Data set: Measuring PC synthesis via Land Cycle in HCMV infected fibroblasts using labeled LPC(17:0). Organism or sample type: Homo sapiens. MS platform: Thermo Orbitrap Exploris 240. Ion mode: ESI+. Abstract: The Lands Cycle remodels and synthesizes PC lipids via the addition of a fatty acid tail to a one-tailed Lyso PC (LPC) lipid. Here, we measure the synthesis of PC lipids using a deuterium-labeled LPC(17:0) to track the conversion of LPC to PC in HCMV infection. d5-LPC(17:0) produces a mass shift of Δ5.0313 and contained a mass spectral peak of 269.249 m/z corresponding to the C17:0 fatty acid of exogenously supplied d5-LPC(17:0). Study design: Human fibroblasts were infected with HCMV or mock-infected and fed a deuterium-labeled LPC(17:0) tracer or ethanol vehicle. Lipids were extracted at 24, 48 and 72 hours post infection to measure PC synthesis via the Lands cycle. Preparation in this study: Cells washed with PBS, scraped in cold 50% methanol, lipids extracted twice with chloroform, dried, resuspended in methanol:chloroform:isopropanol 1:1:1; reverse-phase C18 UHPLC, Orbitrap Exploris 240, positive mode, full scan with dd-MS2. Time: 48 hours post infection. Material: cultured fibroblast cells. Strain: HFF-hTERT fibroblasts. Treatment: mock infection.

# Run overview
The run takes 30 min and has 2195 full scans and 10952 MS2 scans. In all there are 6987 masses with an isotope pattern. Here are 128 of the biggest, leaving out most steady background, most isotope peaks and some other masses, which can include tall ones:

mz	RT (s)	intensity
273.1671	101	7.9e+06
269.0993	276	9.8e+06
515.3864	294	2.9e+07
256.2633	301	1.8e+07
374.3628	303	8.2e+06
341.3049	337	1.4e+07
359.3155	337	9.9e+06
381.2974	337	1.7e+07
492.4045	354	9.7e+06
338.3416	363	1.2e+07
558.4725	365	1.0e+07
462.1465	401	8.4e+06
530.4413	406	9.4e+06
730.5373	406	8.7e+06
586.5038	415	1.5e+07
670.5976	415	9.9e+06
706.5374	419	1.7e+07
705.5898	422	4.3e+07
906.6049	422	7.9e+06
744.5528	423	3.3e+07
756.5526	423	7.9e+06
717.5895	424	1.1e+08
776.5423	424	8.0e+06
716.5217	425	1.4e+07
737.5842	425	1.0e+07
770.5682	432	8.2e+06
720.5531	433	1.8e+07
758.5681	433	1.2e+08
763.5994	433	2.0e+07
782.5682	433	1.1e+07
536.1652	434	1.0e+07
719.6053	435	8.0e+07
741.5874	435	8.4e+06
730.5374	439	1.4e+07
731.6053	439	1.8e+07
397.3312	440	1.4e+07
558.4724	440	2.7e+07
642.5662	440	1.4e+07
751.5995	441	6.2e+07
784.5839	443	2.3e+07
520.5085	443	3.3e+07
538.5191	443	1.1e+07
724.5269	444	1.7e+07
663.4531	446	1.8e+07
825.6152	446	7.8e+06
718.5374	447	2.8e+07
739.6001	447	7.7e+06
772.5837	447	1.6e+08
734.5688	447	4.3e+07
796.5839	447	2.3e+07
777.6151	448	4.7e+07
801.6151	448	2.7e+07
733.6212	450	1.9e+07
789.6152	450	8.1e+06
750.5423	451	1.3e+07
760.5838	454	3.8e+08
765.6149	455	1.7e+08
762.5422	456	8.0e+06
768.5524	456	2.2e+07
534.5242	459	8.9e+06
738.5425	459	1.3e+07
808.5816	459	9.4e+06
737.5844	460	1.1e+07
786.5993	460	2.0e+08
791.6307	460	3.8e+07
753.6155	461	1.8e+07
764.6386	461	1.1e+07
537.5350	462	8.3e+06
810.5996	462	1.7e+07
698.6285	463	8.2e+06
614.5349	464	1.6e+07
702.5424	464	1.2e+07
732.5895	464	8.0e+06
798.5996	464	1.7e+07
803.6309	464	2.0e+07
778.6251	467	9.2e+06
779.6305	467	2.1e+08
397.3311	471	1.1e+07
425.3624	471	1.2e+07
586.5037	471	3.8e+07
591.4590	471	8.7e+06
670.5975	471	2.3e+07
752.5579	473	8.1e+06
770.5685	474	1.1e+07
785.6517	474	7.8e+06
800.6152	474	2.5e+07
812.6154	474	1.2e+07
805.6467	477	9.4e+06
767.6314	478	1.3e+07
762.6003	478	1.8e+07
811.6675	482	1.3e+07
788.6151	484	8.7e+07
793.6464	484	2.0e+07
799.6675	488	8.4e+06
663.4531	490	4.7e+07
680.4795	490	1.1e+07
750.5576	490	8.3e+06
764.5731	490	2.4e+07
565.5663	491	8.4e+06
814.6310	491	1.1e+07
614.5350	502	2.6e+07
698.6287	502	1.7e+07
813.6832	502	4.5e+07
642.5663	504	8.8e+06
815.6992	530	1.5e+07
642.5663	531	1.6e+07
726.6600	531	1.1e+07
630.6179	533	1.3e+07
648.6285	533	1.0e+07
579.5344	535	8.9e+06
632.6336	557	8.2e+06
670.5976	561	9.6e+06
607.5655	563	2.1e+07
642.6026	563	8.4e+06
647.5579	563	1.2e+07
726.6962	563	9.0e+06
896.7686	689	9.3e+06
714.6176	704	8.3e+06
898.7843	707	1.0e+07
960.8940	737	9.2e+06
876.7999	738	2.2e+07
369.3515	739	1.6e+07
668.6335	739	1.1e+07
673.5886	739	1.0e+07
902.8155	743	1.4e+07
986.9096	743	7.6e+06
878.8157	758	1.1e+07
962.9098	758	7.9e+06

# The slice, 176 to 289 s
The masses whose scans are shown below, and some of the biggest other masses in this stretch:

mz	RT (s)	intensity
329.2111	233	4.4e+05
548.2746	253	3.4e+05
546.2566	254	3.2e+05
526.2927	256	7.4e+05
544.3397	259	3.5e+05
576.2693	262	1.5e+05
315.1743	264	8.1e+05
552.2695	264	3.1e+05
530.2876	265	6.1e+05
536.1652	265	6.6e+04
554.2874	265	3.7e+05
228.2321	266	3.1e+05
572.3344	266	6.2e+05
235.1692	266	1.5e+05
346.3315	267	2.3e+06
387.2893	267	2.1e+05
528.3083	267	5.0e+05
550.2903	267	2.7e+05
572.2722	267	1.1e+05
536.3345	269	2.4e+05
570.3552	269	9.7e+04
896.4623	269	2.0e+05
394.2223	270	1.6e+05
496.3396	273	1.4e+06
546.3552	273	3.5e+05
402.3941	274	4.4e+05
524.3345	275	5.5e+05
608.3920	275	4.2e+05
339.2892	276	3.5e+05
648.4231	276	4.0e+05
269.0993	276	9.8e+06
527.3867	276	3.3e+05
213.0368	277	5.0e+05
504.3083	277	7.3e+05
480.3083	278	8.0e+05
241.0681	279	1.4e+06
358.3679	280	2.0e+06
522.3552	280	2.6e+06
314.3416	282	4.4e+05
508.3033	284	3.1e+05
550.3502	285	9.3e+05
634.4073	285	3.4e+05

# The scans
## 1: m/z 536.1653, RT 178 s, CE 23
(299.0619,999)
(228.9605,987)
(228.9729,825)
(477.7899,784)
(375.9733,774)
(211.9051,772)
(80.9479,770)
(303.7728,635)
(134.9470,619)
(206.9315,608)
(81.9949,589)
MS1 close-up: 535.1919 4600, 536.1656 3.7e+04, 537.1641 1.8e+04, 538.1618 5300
Likely siloxane background ion. A better scan would help confirm this. Estimated probability 0.93.

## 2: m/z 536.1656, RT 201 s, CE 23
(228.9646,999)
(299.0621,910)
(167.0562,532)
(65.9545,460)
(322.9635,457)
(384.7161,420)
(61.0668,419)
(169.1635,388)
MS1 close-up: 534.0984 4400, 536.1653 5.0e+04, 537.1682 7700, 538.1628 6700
Likely siloxane background ion. A better scan would help confirm this. Estimated probability 0.93.

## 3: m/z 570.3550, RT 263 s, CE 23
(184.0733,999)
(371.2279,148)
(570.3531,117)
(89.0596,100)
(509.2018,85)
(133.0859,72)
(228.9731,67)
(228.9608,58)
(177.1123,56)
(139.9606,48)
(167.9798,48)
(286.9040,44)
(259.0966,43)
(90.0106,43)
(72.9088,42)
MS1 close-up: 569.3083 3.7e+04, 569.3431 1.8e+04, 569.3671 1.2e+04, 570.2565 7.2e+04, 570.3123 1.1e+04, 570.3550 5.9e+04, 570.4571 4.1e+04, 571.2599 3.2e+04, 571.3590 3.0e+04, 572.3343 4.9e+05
C30H53NO7P+; most likely C30H52NO7P as [M+H]+. No structure assigned. Estimated probability 0.78. Likely class: Glycerophospholipids. A better scan would help confirm this. The spectrum may be mixed.
Peak formulas, by exact mass: m/z 570.3531 precursor | m/z 259.0966 C15H15O4+ | m/z 184.0733 C5H15NO4P+

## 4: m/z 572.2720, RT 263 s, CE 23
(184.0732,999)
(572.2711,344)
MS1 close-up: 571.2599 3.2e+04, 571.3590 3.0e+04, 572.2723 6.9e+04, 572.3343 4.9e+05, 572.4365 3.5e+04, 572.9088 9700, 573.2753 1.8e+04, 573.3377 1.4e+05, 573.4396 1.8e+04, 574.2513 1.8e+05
Formula candidates: C22H49NNaO10P2+ 0.52. If right, neutral C22H49NO10P2, [M+Na]+. The spectrum may be mixed.

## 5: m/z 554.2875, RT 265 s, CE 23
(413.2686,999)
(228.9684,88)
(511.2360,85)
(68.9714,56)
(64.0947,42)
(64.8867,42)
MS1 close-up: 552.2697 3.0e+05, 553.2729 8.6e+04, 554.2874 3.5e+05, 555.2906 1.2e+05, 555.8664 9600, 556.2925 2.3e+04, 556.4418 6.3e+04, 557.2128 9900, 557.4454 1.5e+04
Formula candidates: C28H45NO8P+ 0.26. Mass differences fit C2H8NO4P to 413.2686.

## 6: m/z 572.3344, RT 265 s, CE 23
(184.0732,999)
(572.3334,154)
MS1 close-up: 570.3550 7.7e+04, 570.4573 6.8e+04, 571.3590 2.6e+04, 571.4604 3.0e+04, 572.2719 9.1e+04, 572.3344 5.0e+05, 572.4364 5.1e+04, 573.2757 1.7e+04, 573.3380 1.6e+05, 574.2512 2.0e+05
Ion formula probably C29H51NO8P+. A better scan would help confirm this. Estimated probability 0.71.
Peak formulas, by exact mass: m/z 572.3334 precursor | m/z 184.0732 C5H15NO4P+

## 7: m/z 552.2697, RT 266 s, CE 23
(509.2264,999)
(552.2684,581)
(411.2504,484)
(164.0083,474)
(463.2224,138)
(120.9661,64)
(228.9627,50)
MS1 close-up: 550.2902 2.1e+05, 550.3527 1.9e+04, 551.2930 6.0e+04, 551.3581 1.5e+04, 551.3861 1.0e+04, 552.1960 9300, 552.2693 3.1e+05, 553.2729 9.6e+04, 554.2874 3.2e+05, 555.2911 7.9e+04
Ion formula probably C26H44NNaO8P+.
Peak formulas, by exact mass: m/z 552.2684 precursor | m/z 509.2264 C24H39NaO8P+ (C2H5N lost) | m/z 463.2224 C23H37NaO6P+ (C3H7NO2 lost) | m/z 411.2504 C24H36NaO4+ | m/z 164.0083 C2H8NNaO4P+

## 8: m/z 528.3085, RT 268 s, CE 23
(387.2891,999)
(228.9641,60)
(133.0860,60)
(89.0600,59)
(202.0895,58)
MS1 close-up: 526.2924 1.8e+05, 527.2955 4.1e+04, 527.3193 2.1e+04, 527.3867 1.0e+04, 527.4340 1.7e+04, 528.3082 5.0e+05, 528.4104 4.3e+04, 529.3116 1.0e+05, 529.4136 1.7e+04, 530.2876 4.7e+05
[M+H]+ of LPE 22:5, C27H46NO7P (rule-based lipid annotation).
Peak formulas, by exact mass: m/z 387.2891 C25H39O3+

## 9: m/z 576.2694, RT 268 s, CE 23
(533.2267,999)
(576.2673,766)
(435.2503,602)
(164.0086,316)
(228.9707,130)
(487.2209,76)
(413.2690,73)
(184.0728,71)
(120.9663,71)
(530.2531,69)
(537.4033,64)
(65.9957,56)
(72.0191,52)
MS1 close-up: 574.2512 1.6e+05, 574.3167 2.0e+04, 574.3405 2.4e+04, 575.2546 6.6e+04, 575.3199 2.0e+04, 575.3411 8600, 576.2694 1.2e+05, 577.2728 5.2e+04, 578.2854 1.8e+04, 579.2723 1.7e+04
Mass differences fit C2H8NO4P to 435.2503.

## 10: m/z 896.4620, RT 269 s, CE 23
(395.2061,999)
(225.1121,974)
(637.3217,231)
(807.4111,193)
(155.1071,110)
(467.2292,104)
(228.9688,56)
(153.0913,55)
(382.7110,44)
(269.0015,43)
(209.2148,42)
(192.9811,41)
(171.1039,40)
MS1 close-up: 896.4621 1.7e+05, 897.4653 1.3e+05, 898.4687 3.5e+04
C45H70NO17+; most likely C45H66O17 as [M+NH4]+. No structure assigned. Estimated probability 0.84. Likely class: Carboxylic acids and derivatives.
Peak formulas, by exact mass: m/z 637.3217 C33H49O12+ | m/z 467.2292 C27H33NO6+• | m/z 395.2061 C21H31O7+ | m/z 225.1121 C12H17O4+ | m/z 155.1071 C9H15O2+ | m/z 153.0913 C9H13O2+

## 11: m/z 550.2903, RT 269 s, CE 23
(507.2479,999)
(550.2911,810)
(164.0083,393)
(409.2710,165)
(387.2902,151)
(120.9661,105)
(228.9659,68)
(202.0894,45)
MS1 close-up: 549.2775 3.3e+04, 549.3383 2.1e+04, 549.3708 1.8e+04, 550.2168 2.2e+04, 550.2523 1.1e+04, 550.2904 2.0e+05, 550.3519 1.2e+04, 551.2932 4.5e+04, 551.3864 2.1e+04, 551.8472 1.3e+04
Elutes with scan 8, and together they fit one molecule, C27H46NO7P, as [M+H]+ there and [M+Na]+ here. So this ion is probably C27H46NNaO7P+.
Peak formulas, by exact mass: m/z 550.2911 precursor | m/z 507.2479 C25H41NaO7P+ (C2H5N lost) | m/z 409.2710 C25H38NaO3+ | m/z 387.2902 C25H39O3+ | m/z 164.0083 C2H8NNaO4P+

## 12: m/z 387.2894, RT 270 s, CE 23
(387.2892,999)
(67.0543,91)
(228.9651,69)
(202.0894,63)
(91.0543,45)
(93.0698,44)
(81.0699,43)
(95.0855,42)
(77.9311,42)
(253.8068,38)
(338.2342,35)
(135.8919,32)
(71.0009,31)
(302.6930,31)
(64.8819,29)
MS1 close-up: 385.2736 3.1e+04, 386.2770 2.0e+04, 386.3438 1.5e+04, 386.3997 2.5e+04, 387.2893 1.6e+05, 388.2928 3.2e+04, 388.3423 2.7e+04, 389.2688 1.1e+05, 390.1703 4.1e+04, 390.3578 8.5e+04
Appears at about the same time as scan 8, which has this ion among its fragments, so it may be a piece formed before the scan. From this scan alone: Ion formula probably C25H39O3+. A better scan would help confirm this.

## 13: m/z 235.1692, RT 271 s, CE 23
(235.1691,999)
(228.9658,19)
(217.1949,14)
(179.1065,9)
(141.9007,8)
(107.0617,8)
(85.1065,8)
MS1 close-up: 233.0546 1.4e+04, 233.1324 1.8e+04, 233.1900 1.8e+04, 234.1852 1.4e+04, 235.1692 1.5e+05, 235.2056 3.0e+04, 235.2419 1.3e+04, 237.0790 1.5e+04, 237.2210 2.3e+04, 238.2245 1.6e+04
Composition C15H23O2+; not identified further. A better scan would help confirm this.

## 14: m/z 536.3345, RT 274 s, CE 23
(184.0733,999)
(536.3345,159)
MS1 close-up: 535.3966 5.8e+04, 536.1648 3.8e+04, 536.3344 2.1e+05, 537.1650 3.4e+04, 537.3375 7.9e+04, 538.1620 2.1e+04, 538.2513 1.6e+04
A weak lead: PC 18:1, C26H50NO8P, [M+H]+. Estimated probability 0.54.
Peak formulas, by exact mass: m/z 536.3345 precursor | m/z 184.0733 C5H15NO4P+

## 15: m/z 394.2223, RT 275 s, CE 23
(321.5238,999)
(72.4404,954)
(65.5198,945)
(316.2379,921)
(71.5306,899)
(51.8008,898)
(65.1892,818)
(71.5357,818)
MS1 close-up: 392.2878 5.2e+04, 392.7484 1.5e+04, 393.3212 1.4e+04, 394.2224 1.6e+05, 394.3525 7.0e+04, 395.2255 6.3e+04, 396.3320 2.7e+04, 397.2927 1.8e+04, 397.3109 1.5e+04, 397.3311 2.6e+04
Ion formula probably C21H32NO6+. A better scan would help confirm this. Much of the strong signal is not assigned to this ion.

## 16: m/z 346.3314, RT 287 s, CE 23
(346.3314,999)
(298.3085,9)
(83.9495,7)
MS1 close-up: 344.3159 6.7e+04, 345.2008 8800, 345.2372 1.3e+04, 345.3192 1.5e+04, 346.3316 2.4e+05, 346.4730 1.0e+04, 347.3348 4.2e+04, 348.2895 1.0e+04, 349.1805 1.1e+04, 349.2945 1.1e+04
Composition C20H44NO3+; not identified further. A better scan would help confirm this.

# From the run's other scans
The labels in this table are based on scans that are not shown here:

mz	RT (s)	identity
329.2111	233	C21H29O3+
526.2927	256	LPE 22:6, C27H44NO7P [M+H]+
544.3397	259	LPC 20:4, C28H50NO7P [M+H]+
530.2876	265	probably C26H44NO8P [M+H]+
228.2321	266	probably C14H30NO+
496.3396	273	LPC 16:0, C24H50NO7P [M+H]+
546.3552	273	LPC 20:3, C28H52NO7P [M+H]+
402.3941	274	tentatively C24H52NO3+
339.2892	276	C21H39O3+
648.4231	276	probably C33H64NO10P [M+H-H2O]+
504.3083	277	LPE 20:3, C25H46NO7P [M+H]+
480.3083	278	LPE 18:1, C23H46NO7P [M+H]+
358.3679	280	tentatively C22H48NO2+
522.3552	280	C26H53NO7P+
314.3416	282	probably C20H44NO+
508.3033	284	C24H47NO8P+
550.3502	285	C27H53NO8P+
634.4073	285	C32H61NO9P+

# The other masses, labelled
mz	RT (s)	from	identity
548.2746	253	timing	probably [M+Na]+ of the molecule that gives 526.2927 (LPE 22:6)
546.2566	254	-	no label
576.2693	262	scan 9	no label
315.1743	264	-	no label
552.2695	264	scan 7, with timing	probably [M+Na]+ of the molecule that gives 530.2876 (C26H44NO8P)
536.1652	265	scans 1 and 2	probably a siloxane background ion
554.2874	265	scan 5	no label
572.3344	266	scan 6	tentatively C29H51NO8P+
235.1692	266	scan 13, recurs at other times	probably C15H23O2+ (perhaps background, or a peak's tail)
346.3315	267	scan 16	probably C20H44NO3+
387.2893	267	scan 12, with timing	C25H39O3+, probably an in-source fragment of the molecule that gives 528.3083 (LPE 22:5)
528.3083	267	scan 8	LPE 22:5, C27H46NO7P [M+H]+
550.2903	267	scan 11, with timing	probably [M+Na]+ of the molecule that gives 528.3083 (LPE 22:5)
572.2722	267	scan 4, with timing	probably [M+2Na-H]+ of the molecule that gives 528.3083 (LPE 22:5)
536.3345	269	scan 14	tentatively PC 18:1, C26H50NO8P [M+H]+
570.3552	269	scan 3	probably C30H52NO7P [M+H]+ (the spectrum may be mixed)
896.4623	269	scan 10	probably C45H66O17 [M+NH4]+
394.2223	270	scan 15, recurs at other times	tentatively C21H32NO6+ (the spectrum may be mixed) (perhaps background, or a peak's tail)
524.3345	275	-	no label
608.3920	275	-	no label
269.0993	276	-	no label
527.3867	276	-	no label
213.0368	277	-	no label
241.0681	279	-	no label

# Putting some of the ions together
- At 256 s, 2 masses probably come from one molecule, LPE 22:6 (C27H44NO7P): 526.2927 [M+H]+ and 548.2746 [M+Na]+.
- At 265 s, 2 masses probably come from one molecule, C26H44NO8P: 530.2876 [M+H]+ and 552.2695 [M+Na]+.
- At 267 s, 4 masses probably come from one molecule, LPE 22:5 (C27H46NO7P): 528.3083 [M+H]+, 550.2903 [M+Na]+, 572.2722 [M+2Na-H]+ and 387.2893 fragment.